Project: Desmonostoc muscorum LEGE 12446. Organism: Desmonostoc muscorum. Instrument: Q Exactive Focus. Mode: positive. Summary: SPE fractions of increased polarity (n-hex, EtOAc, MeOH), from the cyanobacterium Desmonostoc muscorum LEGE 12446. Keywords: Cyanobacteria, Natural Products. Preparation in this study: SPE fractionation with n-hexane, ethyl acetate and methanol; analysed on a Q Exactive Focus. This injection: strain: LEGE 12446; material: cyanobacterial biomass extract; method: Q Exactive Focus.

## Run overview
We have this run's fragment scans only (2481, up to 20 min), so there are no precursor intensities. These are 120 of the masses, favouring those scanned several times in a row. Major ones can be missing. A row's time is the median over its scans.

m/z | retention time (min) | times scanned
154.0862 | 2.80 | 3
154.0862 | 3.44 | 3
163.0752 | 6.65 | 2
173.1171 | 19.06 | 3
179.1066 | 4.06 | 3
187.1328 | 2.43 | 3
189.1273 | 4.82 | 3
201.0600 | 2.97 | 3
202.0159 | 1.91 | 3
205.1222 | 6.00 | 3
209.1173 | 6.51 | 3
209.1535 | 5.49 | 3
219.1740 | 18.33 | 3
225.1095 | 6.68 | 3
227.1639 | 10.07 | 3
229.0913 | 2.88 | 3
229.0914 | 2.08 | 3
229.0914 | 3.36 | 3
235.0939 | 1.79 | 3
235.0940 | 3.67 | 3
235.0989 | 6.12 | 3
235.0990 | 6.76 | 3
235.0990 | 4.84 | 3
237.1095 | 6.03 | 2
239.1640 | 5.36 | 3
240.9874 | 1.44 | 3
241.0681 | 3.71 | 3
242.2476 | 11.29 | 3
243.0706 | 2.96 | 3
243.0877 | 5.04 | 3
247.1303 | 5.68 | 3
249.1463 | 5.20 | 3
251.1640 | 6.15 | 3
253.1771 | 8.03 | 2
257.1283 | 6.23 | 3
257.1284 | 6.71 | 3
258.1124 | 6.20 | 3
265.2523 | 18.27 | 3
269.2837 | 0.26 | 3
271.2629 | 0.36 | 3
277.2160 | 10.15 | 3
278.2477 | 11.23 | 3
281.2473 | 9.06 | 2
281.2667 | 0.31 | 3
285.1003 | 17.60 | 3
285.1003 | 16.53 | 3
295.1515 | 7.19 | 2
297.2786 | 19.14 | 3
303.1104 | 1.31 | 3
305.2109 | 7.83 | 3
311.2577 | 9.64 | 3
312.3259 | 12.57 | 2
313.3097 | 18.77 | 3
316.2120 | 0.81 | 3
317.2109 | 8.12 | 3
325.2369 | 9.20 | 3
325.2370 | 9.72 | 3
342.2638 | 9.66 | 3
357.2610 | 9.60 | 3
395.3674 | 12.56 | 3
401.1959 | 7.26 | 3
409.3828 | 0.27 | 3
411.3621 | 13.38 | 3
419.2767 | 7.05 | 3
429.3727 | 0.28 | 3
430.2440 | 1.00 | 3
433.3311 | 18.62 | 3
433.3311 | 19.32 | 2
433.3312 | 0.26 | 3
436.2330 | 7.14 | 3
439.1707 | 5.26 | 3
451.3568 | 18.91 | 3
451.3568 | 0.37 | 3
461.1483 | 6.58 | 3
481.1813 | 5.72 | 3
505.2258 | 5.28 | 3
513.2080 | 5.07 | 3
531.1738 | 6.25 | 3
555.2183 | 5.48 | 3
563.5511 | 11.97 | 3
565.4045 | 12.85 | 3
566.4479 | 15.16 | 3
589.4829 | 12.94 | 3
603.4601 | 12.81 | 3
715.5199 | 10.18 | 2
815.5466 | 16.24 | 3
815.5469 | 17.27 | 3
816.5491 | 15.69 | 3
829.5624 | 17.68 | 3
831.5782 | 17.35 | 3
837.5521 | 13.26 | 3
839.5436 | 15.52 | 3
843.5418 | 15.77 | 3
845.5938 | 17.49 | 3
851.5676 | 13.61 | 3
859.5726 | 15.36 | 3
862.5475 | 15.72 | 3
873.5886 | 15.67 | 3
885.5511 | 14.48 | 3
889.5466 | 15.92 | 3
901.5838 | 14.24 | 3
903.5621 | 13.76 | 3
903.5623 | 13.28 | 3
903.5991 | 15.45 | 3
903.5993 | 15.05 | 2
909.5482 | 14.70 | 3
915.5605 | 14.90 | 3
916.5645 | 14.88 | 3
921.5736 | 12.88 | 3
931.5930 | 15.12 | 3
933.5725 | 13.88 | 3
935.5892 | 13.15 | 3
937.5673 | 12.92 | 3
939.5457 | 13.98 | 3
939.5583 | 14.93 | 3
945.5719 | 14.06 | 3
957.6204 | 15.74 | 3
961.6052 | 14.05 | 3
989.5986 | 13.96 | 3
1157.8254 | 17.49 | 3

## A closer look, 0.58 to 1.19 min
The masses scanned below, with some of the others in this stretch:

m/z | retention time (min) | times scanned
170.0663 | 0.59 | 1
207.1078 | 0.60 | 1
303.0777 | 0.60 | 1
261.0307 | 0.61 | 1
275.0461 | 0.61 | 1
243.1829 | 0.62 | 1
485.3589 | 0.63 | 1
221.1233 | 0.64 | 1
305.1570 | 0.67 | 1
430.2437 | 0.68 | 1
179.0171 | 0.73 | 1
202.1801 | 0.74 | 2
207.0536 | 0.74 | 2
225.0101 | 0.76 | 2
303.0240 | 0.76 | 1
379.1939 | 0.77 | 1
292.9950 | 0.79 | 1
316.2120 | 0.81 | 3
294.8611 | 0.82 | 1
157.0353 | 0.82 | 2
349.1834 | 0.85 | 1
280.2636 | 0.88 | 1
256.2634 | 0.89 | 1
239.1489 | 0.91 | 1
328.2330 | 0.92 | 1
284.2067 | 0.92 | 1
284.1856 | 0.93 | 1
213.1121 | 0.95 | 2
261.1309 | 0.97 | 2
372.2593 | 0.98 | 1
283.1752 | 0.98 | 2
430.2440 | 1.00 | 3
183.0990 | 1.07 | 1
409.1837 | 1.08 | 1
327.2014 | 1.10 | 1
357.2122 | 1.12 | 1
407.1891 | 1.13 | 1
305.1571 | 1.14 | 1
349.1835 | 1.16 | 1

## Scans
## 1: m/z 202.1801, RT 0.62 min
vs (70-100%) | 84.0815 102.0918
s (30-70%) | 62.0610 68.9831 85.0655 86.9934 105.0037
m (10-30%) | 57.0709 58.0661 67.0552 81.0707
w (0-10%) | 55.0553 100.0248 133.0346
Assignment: Tentatively 4-Hydroxy-1-(2-hydroxyethyl)-2,2,6,6-tetramethylpiperidine, CC1(C)CC(O)CC(C)(C)N1CCO (C11H23NO2, [M+H]+).
Ranked candidates for C11H23NO2 [M+H]+:
  4-Hydroxy-1-(2-hydroxyethyl)-2,2,6,6-tetramethylpiperidine, CC1(C)CC(O)CC(C)(C)N1CCO, p=0.58
  1-ethoxy-2,2,6,6-tetramethylpiperidin-4-ol, CCON1C(C)(C)CC(O)CC1(C)C, p=0.06
  1-(1-hydroxyethyl)-2,2,6,6-tetramethylpiperidin-4-ol, CC(O)N1C(C)(C)CC(O)CC1(C)C, p=0.05
  something else, p=0.31
Peaks:
  102.0918: C5H12NO+
  85.0655: C5H9O+
  84.0815: C5H10N+
  81.0707: C6H9+
  67.0552: C5H7+
  62.0610: C2H8NO+
  58.0661: C3H8N+
  57.0709: C4H9+
  55.0553: C4H7+

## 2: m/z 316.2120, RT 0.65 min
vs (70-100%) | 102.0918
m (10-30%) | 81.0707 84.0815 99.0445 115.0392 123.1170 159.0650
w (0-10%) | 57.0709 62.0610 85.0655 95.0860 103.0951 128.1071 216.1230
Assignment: Tentatively COC(=O)CCC(=O)OCCN1C(C)(C)CC(O)CC1(C)C (C16H29NO5, [M+H]+).
Ranked candidates for C16H29NO5 [M+H]+:
  COC(=O)CCC(=O)OCCN1C(C)(C)CC(O)CC1(C)C, p=0.53
  CC1(C)CC(O)CC(C)(C)N1CCOC(=O)CCCC(=O)O (in silico), p=0.04
  something else, p=0.43
Peaks:
  128.1071: C7H14NO+
  123.1170: C9H15+
  115.0392: C5H7O3+
  102.0918: C5H12NO+
  99.0445: C5H7O2+
  95.0860: C7H11+
  85.0655: C5H9O+
  84.0815: C5H10N+
  81.0707: C6H9+
  62.0610: C2H8NO+
  57.0709: C4H9+

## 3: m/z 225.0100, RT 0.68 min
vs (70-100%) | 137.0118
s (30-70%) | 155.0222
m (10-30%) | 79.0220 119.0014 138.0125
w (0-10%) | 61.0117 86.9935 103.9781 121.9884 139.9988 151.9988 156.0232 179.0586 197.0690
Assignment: Tentative composition C7H10KN2O2S+.
Peaks:
  155.0222: C4H8KN2O2+ (C3H2S lost)
  137.0118: C4H6KN2O+ (C3H4OS lost)
  119.0014: C4H4KN2+
  79.0220: C2H7OS+

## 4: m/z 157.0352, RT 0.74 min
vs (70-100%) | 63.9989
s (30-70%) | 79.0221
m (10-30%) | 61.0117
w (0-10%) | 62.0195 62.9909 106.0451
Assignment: Tentative composition C4H13O2S2+.
Peaks:
  79.0221: C2H7OS+ (C2H6OS lost)
  62.9909: CH3OS+
  61.0117: C2H5S+

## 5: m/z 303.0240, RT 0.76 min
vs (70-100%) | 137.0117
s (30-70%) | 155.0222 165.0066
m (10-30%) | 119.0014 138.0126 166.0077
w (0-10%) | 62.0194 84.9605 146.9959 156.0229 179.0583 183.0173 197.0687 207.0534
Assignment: Tentative formulas, best first: C11H9F2N2O4S+, score 0.26. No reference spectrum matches.

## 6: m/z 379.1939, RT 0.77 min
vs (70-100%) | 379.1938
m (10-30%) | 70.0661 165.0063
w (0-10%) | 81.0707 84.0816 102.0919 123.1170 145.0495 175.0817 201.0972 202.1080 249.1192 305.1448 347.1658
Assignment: Small ions: 102.0919 C5H12NO+, 84.0816 C5H10N+, 81.0707 C6H9+. Often a marker: 84.0816 (lysine or pipecolate immonium); isomers are possible. No formula scored well. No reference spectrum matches.

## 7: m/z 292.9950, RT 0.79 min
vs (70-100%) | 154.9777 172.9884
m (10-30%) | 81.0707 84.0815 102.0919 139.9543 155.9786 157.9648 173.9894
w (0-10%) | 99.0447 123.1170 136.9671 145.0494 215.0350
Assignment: Small ions: 99.0447 C5H7O2+, 84.0815 C5H10N+, 81.0707 C6H9+. No formula scored well. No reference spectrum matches.

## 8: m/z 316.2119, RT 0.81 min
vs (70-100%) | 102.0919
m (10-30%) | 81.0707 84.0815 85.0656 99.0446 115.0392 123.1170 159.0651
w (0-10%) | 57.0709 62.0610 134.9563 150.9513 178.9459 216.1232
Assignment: Tentatively COC(=O)CCC(=O)OCCN1C(C)(C)CC(O)CC1(C)C (C16H29NO5, [M+H]+).
Ranked candidates for C16H29NO5 [M+H]+:
  COC(=O)CCC(=O)OCCN1C(C)(C)CC(O)CC1(C)C, p=0.51
  CC1(C)CC(O)CC(C)(C)N1CCOC(=O)CCCC(=O)O (in silico), p=0.04
  something else, p=0.45
Peaks:
  123.1170: C9H15+
  115.0392: C5H7O3+
  102.0919: C5H12NO+
  99.0446: C5H7O2+
  85.0656: C5H9O+
  84.0815: C5H10N+
  81.0707: C6H9+
  62.0610: C2H8NO+
  57.0709: C4H9+

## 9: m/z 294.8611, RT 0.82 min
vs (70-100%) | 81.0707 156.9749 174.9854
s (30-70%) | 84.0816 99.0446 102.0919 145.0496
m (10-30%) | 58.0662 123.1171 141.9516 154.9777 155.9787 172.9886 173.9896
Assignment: Small ions: 84.0816 C5H10N+, 81.0707 C6H9+. Often a marker: 84.0816 (lysine or pipecolate immonium); isomers are possible. No formula scored well. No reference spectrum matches.

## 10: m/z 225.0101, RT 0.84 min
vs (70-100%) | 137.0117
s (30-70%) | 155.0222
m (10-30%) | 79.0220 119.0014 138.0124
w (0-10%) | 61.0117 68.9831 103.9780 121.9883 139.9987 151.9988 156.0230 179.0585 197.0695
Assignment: Tentative composition C7H10KN2O2S+.
Peaks:
  155.0222: C4H8KN2O2+ (C3H2S lost)
  137.0117: C4H6KN2O+ (C3H4OS lost)
  119.0014: C4H4KN2+
  79.0220: C2H7OS+

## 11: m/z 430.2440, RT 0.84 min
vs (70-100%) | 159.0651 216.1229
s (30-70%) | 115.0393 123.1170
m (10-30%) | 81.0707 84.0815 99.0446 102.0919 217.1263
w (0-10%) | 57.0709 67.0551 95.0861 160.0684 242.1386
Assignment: Ion formula C21H36NO8+; adduct and structure open.

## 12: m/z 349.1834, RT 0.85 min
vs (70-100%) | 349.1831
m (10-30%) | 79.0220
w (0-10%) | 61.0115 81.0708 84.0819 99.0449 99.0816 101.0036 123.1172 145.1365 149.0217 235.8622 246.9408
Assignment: Small ions: 123.1172 C9H15+, 99.0816 C6H11O+, 99.0449 C5H7O2+, 81.0708 C6H9+. No formula scored well. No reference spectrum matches.

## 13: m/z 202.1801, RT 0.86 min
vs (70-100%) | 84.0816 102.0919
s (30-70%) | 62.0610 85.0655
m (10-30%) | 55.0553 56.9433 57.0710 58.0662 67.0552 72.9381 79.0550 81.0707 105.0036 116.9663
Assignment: Tentatively 4-Hydroxy-1-(2-hydroxyethyl)-2,2,6,6-tetramethylpiperidine, CC1(C)CC(O)CC(C)(C)N1CCO (C11H23NO2, [M+H]+).
Ranked candidates for C11H23NO2 [M+H]+:
  4-Hydroxy-1-(2-hydroxyethyl)-2,2,6,6-tetramethylpiperidine, CC1(C)CC(O)CC(C)(C)N1CCO, p=0.52
  1-(1-hydroxyethyl)-2,2,6,6-tetramethylpiperidin-4-ol, CC(O)N1C(C)(C)CC(O)CC1(C)C, p=0.14
  1-hydroxy-2,2,6-trimethyl-6-propylpiperidin-4-ol, CCCC1(C)CC(O)CC(C)(C)N1O, p=0.06
  1-(methoxymethyl)-2,2,6,6-tetramethylpiperidin-4-ol, COCN1C(C)(C)CC(O)CC1(C)C, p=0.03
  something else, p=0.25
Peaks:
  102.0919: C5H12NO+
  85.0655: C5H9O+
  84.0816: C5H10N+
  81.0707: C6H9+
  79.0550: C6H7+
  67.0552: C5H7+
  62.0610: C2H8NO+
  58.0662: C3H8N+
  57.0710: C4H9+
  55.0553: C4H7+

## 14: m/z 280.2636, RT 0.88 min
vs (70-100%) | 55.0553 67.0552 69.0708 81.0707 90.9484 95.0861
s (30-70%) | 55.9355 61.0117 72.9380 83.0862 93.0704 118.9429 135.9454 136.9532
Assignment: Tentative composition C18H34NO+.
Peaks:
  95.0861: C7H11+
  93.0704: C7H9+
  83.0862: C6H11+
  81.0707: C6H9+
  69.0708: C5H9+
  67.0552: C5H7+
  55.0553: C4H7+

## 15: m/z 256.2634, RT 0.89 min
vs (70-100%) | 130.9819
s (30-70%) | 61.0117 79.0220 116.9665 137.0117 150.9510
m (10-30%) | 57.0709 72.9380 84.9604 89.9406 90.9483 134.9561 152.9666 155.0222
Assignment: Tentative composition C16H34NO+. The call may need more than this one scan. Much of the strong signal is not assigned to this ion.

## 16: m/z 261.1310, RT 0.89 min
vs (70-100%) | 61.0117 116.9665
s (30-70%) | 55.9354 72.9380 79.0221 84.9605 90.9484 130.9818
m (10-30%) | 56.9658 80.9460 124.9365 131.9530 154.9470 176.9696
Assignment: Tentative composition C10H22NaO6+. This ion alone may not settle the call. Much of the strong signal is not assigned to this ion.

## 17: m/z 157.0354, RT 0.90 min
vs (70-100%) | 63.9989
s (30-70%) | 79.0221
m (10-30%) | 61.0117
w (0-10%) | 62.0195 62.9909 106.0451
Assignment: Tentative composition C4H13O2S2+.
Peaks:
  79.0221: C2H7OS+ (C2H6OS lost)
  62.9909: CH3OS+
  61.0117: C2H5S+

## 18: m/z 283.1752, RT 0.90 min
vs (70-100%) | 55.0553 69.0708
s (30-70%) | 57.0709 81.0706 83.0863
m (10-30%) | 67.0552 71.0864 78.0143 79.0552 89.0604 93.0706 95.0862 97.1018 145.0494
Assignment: Small ions: 97.1018 C7H13+, 95.0862 C7H11+, 93.0706 C7H9+, 89.0604 C4H9O2+, 83.0863 C6H11+, 81.0706 C6H9+, 79.0552 C6H7+, 71.0864 C5H11+, 69.0708 C5H9+. Often a marker: 89.0604 (polyethylene glycol unit); isomers are possible. No formula scored well. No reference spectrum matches.

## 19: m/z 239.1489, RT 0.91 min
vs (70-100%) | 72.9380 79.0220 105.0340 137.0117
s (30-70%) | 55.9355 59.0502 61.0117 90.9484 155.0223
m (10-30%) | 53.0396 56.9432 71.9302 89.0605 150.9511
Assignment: Tentative composition C10H23O6+. This scan alone may not settle the call. Much of the strong signal is not assigned to this ion.

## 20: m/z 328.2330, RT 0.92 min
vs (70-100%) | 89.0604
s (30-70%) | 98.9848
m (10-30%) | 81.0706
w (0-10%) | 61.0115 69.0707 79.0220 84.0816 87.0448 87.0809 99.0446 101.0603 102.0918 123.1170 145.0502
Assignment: Small ions: 102.0918 C5H12NO+, 101.0603 C5H9O2+, 99.0446 C5H7O2+, 89.0604 C4H9O2+, 87.0809 C5H11O+, 87.0448 C4H7O2+, 84.0816 C5H10N+, 81.0706 C6H9+, 69.0707 C5H9+. Often a marker: 89.0604 (polyethylene glycol unit); isomers are possible. No formula scored well. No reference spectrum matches.

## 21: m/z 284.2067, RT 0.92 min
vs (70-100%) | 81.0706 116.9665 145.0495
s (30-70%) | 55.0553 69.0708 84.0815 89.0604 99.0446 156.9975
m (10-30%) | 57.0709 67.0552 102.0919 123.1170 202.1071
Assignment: Tentative composition C12H30NO6+. The call may need more than this one scan.
Peaks:
  145.0495: C6H9O4+
  123.1170: C9H15+
  99.0446: C5H7O2+
  89.0604: C4H9O2+
  81.0706: C6H9+
  69.0708: C5H9+
  67.0552: C5H7+
  57.0709: C4H9+
  55.0553: C4H7+

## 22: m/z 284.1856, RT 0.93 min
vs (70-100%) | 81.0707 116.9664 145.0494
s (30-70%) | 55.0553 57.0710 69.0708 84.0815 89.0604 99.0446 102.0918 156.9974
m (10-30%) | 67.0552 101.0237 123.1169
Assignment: Tentative composition C15H26NO4+.
Peaks:
  123.1169: C9H15+
  102.0918: C5H12NO+
  101.0237: C4H5O3+
  99.0446: C5H7O2+
  84.0815: C5H10N+
  81.0707: C6H9+
  69.0708: C5H9+
  67.0552: C5H7+
  57.0710: C4H9+
  55.0553: C4H7+

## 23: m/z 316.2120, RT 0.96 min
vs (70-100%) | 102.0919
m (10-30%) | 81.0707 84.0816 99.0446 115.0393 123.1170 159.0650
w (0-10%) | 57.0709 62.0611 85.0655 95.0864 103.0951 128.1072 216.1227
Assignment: Tentatively COC(=O)CCC(=O)OCCN1C(C)(C)CC(O)CC1(C)C (C16H29NO5, [M+H]+).
Ranked candidates for C16H29NO5 [M+H]+:
  COC(=O)CCC(=O)OCCN1C(C)(C)CC(O)CC1(C)C, p=0.52
  CC1(C)CC(O)CC(C)(C)N1CCOC(=O)CCCC(=O)O (in silico), p=0.04
  something else, p=0.44
Peaks:
  128.1072: C7H14NO+
  123.1170: C9H15+
  115.0393: C5H7O3+
  102.0919: C5H12NO+
  99.0446: C5H7O2+
  95.0864: C7H11+
  85.0655: C5H9O+
  84.0816: C5H10N+
  81.0707: C6H9+
  62.0611: C2H8NO+
  57.0709: C4H9+

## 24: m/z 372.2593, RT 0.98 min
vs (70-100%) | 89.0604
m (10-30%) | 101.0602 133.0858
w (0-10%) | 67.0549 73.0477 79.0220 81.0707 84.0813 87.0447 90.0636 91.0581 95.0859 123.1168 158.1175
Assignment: Ion C16H38NO8+, likely [M+NH4]+ of C16H34O8; structure open.
Ranked candidates for C16H34O8 [M+NH4]+:
  CCOCCOCCOCCOCCOCCOCCOCCO, p=0.19
  CC(C)(C)OOCCOCCOCCOCCOCCOCCO (in silico), p=0.09
  something else, p=0.72
Peaks:
  133.0858: C6H13O3+
  123.1168: C9H15+
  101.0602: C5H9O2+
  89.0604: C4H9O2+
  87.0447: C4H7O2+
  81.0707: C6H9+

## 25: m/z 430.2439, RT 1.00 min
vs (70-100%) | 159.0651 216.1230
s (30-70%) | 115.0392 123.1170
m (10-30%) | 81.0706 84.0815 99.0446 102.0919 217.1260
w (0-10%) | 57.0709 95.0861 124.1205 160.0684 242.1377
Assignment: Ion formula C21H36NO8+; adduct and structure open.

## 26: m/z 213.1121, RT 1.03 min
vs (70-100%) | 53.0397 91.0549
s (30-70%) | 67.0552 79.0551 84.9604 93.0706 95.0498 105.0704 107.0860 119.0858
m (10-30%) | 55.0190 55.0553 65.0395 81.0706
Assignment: Ion C11H17O4+, likely [M+H]+ of C11H16O4; structure open.
Peaks:
  119.0858: C9H11+ (C2H6O4 lost)
  107.0860: C8H11+
  105.0704: C8H9+
  95.0498: C6H7O+
  93.0706: C7H9+
  91.0549: C7H7+
  81.0706: C6H9+
  79.0551: C6H7+
  67.0552: C5H7+
  65.0395: C5H5+
  55.0553: C4H7+
  55.0190: C3H3O+
  53.0397: C4H5+

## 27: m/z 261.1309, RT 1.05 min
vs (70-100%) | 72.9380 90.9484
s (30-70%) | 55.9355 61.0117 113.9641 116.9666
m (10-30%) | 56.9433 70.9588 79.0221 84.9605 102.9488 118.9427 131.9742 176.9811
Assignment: Tentative composition C10H22NaO6+. This ion alone may not settle the call. Much of the strong signal is not assigned to this ion.

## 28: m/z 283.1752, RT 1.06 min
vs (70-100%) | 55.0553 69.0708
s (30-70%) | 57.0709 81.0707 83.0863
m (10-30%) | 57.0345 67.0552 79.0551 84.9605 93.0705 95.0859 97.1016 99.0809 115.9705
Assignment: Small ions: 93.0705 C7H9+, 83.0863 C6H11+, 81.0707 C6H9+, 79.0551 C6H7+, 69.0708 C5H9+. No formula scored well. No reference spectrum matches.

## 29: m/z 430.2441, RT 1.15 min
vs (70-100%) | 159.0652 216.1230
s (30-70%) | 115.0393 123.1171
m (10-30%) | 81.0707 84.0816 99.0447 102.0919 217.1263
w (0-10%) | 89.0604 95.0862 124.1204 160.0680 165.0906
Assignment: Ion formula C21H36NO8+; adduct and structure open.
Peaks:
  159.0652: C7H11O4+
  123.1171: C9H15+
  115.0393: C5H7O3+
  102.0919: C5H12NO+
  99.0447: C5H7O2+
  95.0862: C7H11+
  89.0604: C4H9O2+
  84.0816: C5H10N+
  81.0707: C6H9+

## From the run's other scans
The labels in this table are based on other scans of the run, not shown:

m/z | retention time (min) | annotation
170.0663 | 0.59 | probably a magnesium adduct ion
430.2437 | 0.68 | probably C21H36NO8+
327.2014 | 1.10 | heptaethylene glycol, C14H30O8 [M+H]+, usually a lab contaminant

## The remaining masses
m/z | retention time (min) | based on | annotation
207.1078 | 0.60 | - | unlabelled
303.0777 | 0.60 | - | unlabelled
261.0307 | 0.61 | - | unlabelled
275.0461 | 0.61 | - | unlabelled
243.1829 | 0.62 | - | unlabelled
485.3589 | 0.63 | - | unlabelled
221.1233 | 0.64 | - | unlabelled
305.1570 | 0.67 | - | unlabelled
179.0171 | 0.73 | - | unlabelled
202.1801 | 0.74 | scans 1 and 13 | tentatively 4-Hydroxy-1-(2-hydroxyethyl)-2,2,6,6-tetramethylpiperidine, C11H23NO2 [M+H]+, usually a lab contaminant
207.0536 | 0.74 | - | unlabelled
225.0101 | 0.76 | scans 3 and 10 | tentatively C7H10KN2O2S+
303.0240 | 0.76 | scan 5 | unlabelled
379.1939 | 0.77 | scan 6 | unlabelled
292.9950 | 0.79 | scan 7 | unlabelled
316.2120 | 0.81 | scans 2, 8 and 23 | tentatively COC(=O)CCC(=O)OCCN1C(C)(C)CC(O)CC1(C)C, C16H29NO5 [M+H]+, usually a lab contaminant
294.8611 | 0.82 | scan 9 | unlabelled
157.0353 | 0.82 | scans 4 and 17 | tentatively C4H13O2S2+
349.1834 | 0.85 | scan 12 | unlabelled
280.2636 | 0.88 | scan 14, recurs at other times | tentatively C18H34NO+ (perhaps background, or a peak's tail)
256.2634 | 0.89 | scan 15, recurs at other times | tentatively C16H34NO+ (the spectrum may be mixed) (perhaps background, or a peak's tail)
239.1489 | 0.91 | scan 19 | tentatively C10H23O6+ (the spectrum may be mixed)
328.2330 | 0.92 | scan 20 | unlabelled
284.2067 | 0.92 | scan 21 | tentatively C12H30NO6+
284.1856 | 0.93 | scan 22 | tentatively C15H26NO4+
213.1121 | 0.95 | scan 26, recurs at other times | probably C11H16O4 [M+H]+ (perhaps background, or a peak's tail)
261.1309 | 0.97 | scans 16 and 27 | tentatively C10H22NaO6+ (the spectrum may be mixed)
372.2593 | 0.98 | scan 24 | probably C16H34O8 [M+NH4]+
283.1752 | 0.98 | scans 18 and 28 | unlabelled
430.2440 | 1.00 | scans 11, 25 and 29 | probably C21H36NO8+
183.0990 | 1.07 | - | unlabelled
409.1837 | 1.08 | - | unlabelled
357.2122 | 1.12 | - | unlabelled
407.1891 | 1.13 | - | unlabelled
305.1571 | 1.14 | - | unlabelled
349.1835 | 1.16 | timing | probably [M+Na]+ of the molecule that gives 327.2014 (heptaethylene glycol), usually a lab contaminant

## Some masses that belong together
- At 1.10 min, 2 masses probably come from one molecule, heptaethylene glycol (C14H30O8), usually a lab contaminant: 327.2014 [M+H]+ and 349.1835 [M+Na]+.